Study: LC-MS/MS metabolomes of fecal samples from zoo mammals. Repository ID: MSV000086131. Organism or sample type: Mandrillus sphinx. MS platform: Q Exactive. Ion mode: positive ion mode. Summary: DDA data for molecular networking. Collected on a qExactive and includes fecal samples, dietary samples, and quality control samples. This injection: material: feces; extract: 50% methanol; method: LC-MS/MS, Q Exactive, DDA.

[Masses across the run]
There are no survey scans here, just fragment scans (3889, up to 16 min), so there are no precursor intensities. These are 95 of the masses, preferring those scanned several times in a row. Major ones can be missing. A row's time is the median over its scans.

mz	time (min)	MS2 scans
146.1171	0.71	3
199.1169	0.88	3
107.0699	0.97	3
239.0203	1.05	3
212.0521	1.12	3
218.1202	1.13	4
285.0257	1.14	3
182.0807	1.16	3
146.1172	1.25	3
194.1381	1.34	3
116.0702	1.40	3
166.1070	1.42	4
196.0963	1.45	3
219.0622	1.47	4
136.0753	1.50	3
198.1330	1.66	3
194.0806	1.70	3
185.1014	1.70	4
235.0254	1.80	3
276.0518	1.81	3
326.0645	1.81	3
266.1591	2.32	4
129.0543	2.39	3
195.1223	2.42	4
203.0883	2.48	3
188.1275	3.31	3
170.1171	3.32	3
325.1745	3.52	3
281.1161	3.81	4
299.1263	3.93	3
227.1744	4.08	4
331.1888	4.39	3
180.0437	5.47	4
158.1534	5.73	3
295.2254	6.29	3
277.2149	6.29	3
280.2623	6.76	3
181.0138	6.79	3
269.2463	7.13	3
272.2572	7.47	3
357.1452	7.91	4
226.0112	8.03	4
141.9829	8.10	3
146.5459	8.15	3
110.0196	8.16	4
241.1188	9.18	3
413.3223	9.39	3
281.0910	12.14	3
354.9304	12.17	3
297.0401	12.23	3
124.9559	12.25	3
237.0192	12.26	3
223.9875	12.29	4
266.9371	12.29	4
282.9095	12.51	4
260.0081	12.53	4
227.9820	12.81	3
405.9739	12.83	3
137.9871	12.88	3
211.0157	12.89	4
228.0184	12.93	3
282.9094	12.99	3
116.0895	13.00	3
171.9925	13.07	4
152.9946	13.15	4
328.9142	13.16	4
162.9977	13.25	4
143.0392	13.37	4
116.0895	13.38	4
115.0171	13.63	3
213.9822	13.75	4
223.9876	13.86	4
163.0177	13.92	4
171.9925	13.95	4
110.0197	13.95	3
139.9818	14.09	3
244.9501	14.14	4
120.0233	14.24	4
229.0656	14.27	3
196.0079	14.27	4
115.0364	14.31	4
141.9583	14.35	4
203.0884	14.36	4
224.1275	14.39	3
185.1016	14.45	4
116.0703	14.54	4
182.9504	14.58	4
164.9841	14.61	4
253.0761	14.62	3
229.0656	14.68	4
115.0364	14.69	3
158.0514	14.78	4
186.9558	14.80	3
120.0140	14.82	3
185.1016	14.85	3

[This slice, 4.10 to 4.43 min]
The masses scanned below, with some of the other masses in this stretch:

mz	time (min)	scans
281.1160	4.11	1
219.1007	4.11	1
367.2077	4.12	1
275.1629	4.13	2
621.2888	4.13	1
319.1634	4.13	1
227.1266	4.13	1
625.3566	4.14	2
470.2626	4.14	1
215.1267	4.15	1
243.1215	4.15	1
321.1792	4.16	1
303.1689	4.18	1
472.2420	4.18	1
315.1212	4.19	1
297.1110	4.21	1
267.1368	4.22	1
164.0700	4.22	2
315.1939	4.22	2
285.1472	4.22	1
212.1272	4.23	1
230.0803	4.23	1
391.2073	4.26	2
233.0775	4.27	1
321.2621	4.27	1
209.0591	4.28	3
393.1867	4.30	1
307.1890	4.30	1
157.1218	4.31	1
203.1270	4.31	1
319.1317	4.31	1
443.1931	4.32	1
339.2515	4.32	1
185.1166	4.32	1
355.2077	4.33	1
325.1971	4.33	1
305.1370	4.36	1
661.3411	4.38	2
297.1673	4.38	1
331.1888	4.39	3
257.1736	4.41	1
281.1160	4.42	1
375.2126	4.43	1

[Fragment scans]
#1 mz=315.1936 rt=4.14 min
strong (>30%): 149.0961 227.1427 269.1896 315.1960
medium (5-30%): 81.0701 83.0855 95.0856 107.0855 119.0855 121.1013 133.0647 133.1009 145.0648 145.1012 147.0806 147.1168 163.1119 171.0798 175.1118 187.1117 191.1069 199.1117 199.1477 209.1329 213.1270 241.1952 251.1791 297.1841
Level 3: related to the [M+H-H2O]+ ion of 7-hydroxy-1,4a-dimethyl-9-oxo-7-propan-2-yl-2,3,4,4b,5,6,10,10a-octahydrophenanthrene-1-carboxylic acid, CC(C)C1(O)C=C2C(=O)CC3C(C)(C(=O)O)CCCC3(C)C2CC1, with -H2 (-2.0157 Da). That gives C20H27O3+. Treat the relationship as a lead only.
Peaks: m/z 315.1960 C20H27O3+ (precursor) | m/z 297.1841 C20H25O2+ | m/z 269.1896 C19H25O+ | m/z 251.1791 C19H23+ | m/z 241.1952 C18H25+ | m/z 227.1427 C16H19O+ | m/z 213.1270 C15H17O+ | m/z 209.1329 C16H17+ | m/z 199.1477 C15H19+ | m/z 199.1117 C14H15O+ | m/z 187.1117 C13H15O+ | m/z 175.1118 C12H15O+ | m/z 163.1119 C11H15O+ | m/z 149.0961 C10H13O+ | m/z 147.1168 C11H15+ | m/z 147.0806 C10H11O+ | m/z 145.1012 C11H13+ | m/z 145.0648 C10H9O+ | m/z 133.1009 C10H13+ | m/z 133.0647 C9H9O+ | m/z 121.1013 C9H13+ | m/z 119.0855 C9H11+ | m/z 107.0855 C8H11+ | m/z 95.0856 C7H11+ | m/z 81.0701 C6H9+

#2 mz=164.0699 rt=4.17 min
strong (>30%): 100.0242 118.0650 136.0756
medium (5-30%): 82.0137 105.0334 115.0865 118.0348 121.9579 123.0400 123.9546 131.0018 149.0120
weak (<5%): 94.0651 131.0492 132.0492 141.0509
Ion formula C9H10NO2+; adduct and structure open. A better scan would help confirm this. Some main peaks are unassigned, so the spectrum may be mixed.

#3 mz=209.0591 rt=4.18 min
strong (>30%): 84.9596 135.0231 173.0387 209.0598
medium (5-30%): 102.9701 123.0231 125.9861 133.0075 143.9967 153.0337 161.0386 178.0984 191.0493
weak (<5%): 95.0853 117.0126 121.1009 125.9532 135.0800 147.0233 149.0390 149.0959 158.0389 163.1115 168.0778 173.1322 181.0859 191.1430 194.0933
Mass differences fit H2O to 191.0493, 2 H2O to 173.0387.

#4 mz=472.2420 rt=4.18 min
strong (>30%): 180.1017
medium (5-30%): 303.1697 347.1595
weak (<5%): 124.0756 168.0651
Tentative formulas, best first: C25H34N3O6+, score 0.63. Top candidate: [M+H]+ of C25H33N3O6. Assuming C25H34N3O6+: assigned ions: 347.1595 C18H23N2O5+, 303.1697 C17H23N2O3+, 180.1017 C10H14NO2+.

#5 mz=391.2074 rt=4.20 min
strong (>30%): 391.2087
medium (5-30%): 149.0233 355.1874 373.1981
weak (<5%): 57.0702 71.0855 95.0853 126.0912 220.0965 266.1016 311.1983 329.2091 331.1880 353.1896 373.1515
C20H32NaO6+; most likely C20H32O6 as [M+Na]+. No structure assigned.
Peaks: m/z 391.2087 C20H32NaO6+ (precursor) | m/z 373.1981 C20H30NaO5+ | m/z 329.2091 C19H30NaO3+ | m/z 311.1983 C19H28NaO2+ | m/z 149.0233 C8H5O3+ | m/z 71.0855 C5H11+ | m/z 57.0702 C4H9+

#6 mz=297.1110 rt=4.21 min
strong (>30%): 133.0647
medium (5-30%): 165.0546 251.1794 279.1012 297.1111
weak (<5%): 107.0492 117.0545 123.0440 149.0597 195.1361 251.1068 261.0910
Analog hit: Enterolactone | O=C1OCC(Cc2cccc(O)c2)C1Cc1cccc(O)c1 | [M+H-H2O]+ | delta +15.9949 | +O. Ion formula C18H17O4+. Suggests an extra oxygen (hydroxylated or oxidized form). Treat the relationship as a lead only.
Peaks: m/z 297.1111 C18H17O4+ (precursor) | m/z 279.1012 C18H15O3+ | m/z 261.0910 C18H13O2+ | m/z 251.1068 C17H15O2+ | m/z 165.0546 C9H9O3+ | m/z 149.0597 C9H9O2+ | m/z 133.0647 C9H9O+ | m/z 123.0440 C7H7O2+ | m/z 107.0492 C7H7O+

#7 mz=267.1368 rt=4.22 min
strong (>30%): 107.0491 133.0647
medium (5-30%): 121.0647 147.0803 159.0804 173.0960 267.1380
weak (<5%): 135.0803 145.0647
Ion formula C18H19O2+; adduct and structure open.
Peaks: m/z 267.1380 C18H19O2+ (precursor) | m/z 173.0960 C12H13O+ | m/z 159.0804 C11H11O+ | m/z 147.0803 C10H11O+ | m/z 135.0803 C9H11O+ | m/z 133.0647 C9H9O+ | m/z 121.0647 C8H9O+ | m/z 107.0491 C7H7O+

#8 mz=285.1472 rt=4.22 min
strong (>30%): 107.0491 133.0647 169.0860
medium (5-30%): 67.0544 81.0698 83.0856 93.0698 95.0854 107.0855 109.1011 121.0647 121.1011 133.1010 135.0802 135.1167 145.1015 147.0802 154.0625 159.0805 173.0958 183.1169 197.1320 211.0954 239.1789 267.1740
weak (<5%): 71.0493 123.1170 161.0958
Ion formula C18H21O3+; adduct and structure open.
Peaks: m/z 197.1320 C15H17+ | m/z 183.1169 C14H15+ | m/z 173.0958 C12H13O+ | m/z 169.0860 C9H13O3+ | m/z 161.0958 C11H13O+ | m/z 159.0805 C11H11O+ | m/z 154.0625 C8H10O3+• | m/z 147.0802 C10H11O+ | m/z 145.1015 C11H13+ | m/z 135.1167 C10H15+ | m/z 135.0802 C9H11O+ | m/z 133.1010 C10H13+ | m/z 133.0647 C9H9O+ | m/z 121.1011 C9H13+ | m/z 121.0647 C8H9O+ | m/z 109.1011 C8H13+ | m/z 107.0855 C8H11+ | m/z 107.0491 C7H7O+ | m/z 95.0854 C7H11+ | m/z 93.0698 C7H9+ | m/z 83.0856 C6H11+ | m/z 81.0698 C6H9+ | m/z 67.0544 C5H7+

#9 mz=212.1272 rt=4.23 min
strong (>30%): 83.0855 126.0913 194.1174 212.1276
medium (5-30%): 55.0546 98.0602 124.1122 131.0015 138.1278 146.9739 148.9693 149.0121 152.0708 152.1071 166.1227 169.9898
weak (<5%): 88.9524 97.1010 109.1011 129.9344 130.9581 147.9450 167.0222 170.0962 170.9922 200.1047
Ion formula C11H18NO3+; adduct and structure open.
Peaks: m/z 212.1276 C11H18NO3+ (precursor) | m/z 194.1174 C11H16NO2+ | m/z 166.1227 C10H16NO+ | m/z 152.1071 C9H14NO+ | m/z 152.0708 C8H10NO2+ | m/z 138.1278 C9H16N+ | m/z 126.0913 C7H12NO+ | m/z 124.1122 C8H14N+ | m/z 98.0602 C5H8NO+ | m/z 97.1010 C7H13+ | m/z 83.0855 C6H11+ | m/z 55.0546 C4H7+

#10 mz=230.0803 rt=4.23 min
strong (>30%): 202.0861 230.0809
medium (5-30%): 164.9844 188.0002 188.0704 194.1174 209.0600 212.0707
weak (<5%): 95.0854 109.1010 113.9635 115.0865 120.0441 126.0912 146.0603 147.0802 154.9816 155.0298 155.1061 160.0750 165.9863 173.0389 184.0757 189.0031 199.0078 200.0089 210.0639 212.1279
Ion formula C13H12NO3+; adduct and structure open.
Peaks: m/z 230.0809 C13H12NO3+ (precursor) | m/z 212.0707 C13H10NO2+ | m/z 202.0861 C12H12NO2+ | m/z 188.0704 C11H10NO2+ | m/z 160.0750 C10H10NO+ | m/z 120.0441 C7H6NO+

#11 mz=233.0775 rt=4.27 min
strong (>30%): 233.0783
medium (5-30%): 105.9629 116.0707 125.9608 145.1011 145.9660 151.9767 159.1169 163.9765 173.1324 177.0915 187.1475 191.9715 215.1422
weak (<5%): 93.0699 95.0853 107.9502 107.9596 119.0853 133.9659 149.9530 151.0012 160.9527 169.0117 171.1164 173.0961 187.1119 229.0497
Best ion formula, uncertain: C11H14NaO4+. Another ion of the same compound would help confirm this.

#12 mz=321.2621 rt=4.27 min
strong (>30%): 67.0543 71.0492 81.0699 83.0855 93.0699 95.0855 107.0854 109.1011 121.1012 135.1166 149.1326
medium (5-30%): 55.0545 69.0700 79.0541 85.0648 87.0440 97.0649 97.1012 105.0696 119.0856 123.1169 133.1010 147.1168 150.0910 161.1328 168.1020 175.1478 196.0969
C17H37O5+; most likely C17H36O5 as [M+H]+. No structure assigned.
Peaks: m/z 175.1478 C13H19+ | m/z 161.1328 C12H17+ | m/z 149.1326 C11H17+ | m/z 147.1168 C11H15+ | m/z 135.1166 C10H15+ | m/z 133.1010 C10H13+ | m/z 123.1169 C9H15+ | m/z 121.1012 C9H13+ | m/z 119.0856 C9H11+ | m/z 109.1011 C8H13+ | m/z 107.0854 C8H11+ | m/z 105.0696 C8H9+ | m/z 97.1012 C7H13+ | m/z 97.0649 C6H9O+ | m/z 95.0855 C7H11+ | m/z 93.0699 C7H9+ | m/z 87.0440 C4H7O2+ | m/z 85.0648 C5H9O+ | m/z 83.0855 C6H11+ | m/z 81.0699 C6H9+ | m/z 79.0541 C6H7+ | m/z 71.0492 C4H7O+ | m/z 69.0700 C5H9+ | m/z 67.0543 C5H7+ | m/z 55.0545 C4H7+

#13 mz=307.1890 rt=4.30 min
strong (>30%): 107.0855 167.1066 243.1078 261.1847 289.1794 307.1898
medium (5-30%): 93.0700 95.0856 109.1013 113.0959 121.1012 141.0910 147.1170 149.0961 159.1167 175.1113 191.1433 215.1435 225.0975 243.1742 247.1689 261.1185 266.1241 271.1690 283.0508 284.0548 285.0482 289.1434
Ion formula C18H27O4+; adduct and structure open.
Peaks: m/z 307.1898 C18H27O4+ (precursor) | m/z 289.1794 C18H25O3+ | m/z 271.1690 C18H23O2+ | m/z 261.1847 C17H25O2+ | m/z 247.1689 C16H23O2+ | m/z 243.1742 C17H23O+ | m/z 215.1435 C15H19O+ | m/z 191.1433 C13H19O+ | m/z 175.1113 C12H15O+ | m/z 167.1066 C10H15O2+ | m/z 159.1167 C12H15+ | m/z 149.0961 C10H13O+ | m/z 147.1170 C11H15+ | m/z 141.0910 C8H13O2+ | m/z 121.1012 C9H13+ | m/z 113.0959 C7H13O+ | m/z 109.1013 C8H13+ | m/z 107.0855 C8H11+ | m/z 95.0856 C7H11+ | m/z 93.0700 C7H9+

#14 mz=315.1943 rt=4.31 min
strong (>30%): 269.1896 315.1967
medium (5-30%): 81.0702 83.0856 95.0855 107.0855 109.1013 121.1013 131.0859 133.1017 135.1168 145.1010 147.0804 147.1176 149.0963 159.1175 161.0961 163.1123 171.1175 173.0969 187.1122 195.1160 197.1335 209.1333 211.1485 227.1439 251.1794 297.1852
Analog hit: 7-hydroxy-1,4a-dimethyl-9-oxo-7-propan-2-yl-2,3,4,4b,5,6,10,10a-octahydrophenanthrene-1-carboxylic acid | CC(C)C1(O)C=C2C(=O)CC3C(C)(C(=O)O)CCCC3(C)C2CC1 | [M+H-H2O]+ | delta -2.0157 | -H2. That gives C20H27O3+. The scaffold is a hypothesis.
Peaks: m/z 315.1967 C20H27O3+ (precursor) | m/z 297.1852 C20H25O2+ | m/z 269.1896 C19H25O+ | m/z 251.1794 C19H23+ | m/z 211.1485 C16H19+ | m/z 209.1333 C16H17+ | m/z 195.1160 C15H15+ | m/z 187.1122 C13H15O+ | m/z 173.0969 C12H13O+ | m/z 171.1175 C13H15+ | m/z 163.1123 C11H15O+ | m/z 161.0961 C11H13O+ | m/z 159.1175 C12H15+ | m/z 149.0963 C10H13O+ | m/z 147.1176 C11H15+ | m/z 147.0804 C10H11O+ | m/z 145.1010 C11H13+ | m/z 135.1168 C10H15+ | m/z 133.1017 C10H13+ | m/z 131.0859 C10H11+ | m/z 121.1013 C9H13+ | m/z 109.1013 C8H13+ | m/z 107.0855 C8H11+ | m/z 95.0855 C7H11+ | m/z 81.0702 C6H9+

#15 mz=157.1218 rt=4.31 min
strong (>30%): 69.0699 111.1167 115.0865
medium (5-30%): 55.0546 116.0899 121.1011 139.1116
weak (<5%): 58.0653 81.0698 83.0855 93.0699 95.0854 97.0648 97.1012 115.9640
C9H17O2+; most likely C9H16O2 as [M+H]+. No structure assigned.
Peaks: m/z 139.1116 C9H15O+ | m/z 121.1011 C9H13+ | m/z 111.1167 C8H15+ | m/z 97.0648 C6H9O+ | m/z 81.0698 C6H9+ | m/z 69.0699 C5H9+ | m/z 55.0546 C4H7+

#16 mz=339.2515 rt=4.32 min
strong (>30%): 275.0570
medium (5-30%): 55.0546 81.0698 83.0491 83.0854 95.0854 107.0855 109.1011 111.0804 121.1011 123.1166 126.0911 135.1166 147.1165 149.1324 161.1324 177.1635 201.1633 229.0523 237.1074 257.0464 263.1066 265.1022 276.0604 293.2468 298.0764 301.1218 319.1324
C20H35O4+; most likely C20H34O4 as [M+H]+. No structure assigned.
Peaks: m/z 293.2468 C19H33O2+ | m/z 177.1635 C13H21+ | m/z 161.1324 C12H17+ | m/z 149.1324 C11H17+ | m/z 147.1165 C11H15+ | m/z 135.1166 C10H15+ | m/z 123.1166 C9H15+ | m/z 121.1011 C9H13+ | m/z 111.0804 C7H11O+ | m/z 109.1011 C8H13+ | m/z 107.0855 C8H11+ | m/z 95.0854 C7H11+ | m/z 83.0854 C6H11+ | m/z 83.0491 C5H7O+ | m/z 81.0698 C6H9+ | m/z 55.0546 C4H7+

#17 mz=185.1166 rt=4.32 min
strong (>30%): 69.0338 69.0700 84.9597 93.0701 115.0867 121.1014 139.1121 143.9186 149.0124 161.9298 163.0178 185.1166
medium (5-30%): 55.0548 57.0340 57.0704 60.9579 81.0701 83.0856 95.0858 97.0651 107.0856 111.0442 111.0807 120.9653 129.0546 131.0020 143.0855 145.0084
Ion formula C10H17O3+; adduct and structure open.
Peaks: m/z 185.1166 C10H17O3+ (precursor) | m/z 139.1121 C9H15O+ | m/z 129.0546 C6H9O3+ | m/z 121.1014 C9H13+ | m/z 111.0807 C7H11O+ | m/z 111.0442 C6H7O2+ | m/z 107.0856 C8H11+ | m/z 97.0651 C6H9O+ | m/z 95.0858 C7H11+ | m/z 93.0701 C7H9+ | m/z 83.0856 C6H11+ | m/z 81.0701 C6H9+ | m/z 69.0700 C5H9+ | m/z 69.0338 C4H5O+ | m/z 57.0704 C4H9+ | m/z 57.0340 C3H5O+ | m/z 55.0548 C4H7+

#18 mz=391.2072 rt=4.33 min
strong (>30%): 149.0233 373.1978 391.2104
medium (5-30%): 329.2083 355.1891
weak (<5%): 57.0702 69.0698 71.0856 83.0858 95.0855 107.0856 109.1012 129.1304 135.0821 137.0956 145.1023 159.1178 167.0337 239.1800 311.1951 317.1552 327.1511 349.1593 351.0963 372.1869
C20H32NaO6+; most likely C20H32O6 as [M+Na]+. No structure assigned.
Peaks: m/z 391.2104 C20H32NaO6+ (precursor) | m/z 373.1978 C20H30NaO5+ | m/z 329.2083 C19H30NaO3+ | m/z 167.0337 C8H7O4+ | m/z 149.0233 C8H5O3+ | m/z 137.0956 C9H13O+ | m/z 109.1012 C8H13+ | m/z 107.0856 C8H11+ | m/z 71.0856 C5H11+ | m/z 57.0702 C4H9+

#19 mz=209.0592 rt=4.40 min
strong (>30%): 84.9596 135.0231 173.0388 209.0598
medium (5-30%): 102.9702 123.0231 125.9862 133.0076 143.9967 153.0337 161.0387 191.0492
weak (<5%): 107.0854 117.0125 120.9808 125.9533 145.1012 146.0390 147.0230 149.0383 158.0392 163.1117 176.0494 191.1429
Likely calcium adduct ion: CaC8H13N2O2+. A better scan would help confirm this.

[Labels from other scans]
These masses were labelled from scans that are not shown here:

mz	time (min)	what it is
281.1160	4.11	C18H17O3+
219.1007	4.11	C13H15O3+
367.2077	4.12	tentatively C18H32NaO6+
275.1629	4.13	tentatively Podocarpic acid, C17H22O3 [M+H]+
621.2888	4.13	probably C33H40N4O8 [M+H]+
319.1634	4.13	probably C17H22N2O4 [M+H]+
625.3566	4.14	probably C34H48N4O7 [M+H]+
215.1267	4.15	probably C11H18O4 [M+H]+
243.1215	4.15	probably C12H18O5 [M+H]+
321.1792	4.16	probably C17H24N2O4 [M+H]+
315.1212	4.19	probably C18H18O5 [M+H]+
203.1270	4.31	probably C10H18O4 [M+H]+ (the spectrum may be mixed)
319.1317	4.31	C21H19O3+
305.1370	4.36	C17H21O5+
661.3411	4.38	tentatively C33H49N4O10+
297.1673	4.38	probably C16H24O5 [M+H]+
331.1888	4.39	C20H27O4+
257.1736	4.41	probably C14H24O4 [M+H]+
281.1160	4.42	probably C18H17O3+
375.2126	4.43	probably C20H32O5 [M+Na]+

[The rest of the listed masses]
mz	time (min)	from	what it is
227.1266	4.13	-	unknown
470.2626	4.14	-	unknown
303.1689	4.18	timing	probably [M+H-H2O]+ of the molecule that gives 321.1792 (C17H24N2O4)
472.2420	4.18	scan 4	unknown
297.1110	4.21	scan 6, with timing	probably [M+H-H2O]+ of the molecule that gives 315.1212 (C18H18O5)
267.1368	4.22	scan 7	C18H19O2+
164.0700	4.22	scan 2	probably C9H10NO2+ (the spectrum may be mixed)
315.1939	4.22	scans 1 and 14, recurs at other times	C20H27O3+ (perhaps background, or a peak's tail)
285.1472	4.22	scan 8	C18H21O3+
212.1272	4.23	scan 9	C11H18NO3+
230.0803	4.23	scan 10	C13H12NO3+
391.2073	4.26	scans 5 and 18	probably C20H32O6 [M+Na]+
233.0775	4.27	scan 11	tentatively C11H14NaO4+
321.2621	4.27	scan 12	probably C17H36O5 [M+H]+
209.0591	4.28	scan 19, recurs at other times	probably a calcium adduct ion (perhaps background, or a peak's tail)
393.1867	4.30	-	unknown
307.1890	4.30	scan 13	C18H27O4+
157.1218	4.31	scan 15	probably C9H16O2 [M+H]+
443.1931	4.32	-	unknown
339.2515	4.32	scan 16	probably C20H34O4 [M+H]+
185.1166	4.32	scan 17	C10H17O3+
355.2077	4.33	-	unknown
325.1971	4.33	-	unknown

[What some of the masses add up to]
- At 4.16 min, 2 masses probably come from one molecule, C17H24N2O4: 321.1792 [M+H]+ and 303.1689 [M+H-H2O]+.
- At 4.19 min, 2 masses probably come from one molecule, C18H18O5: 315.1212 [M+H]+ and 297.1110 [M+H-H2O]+.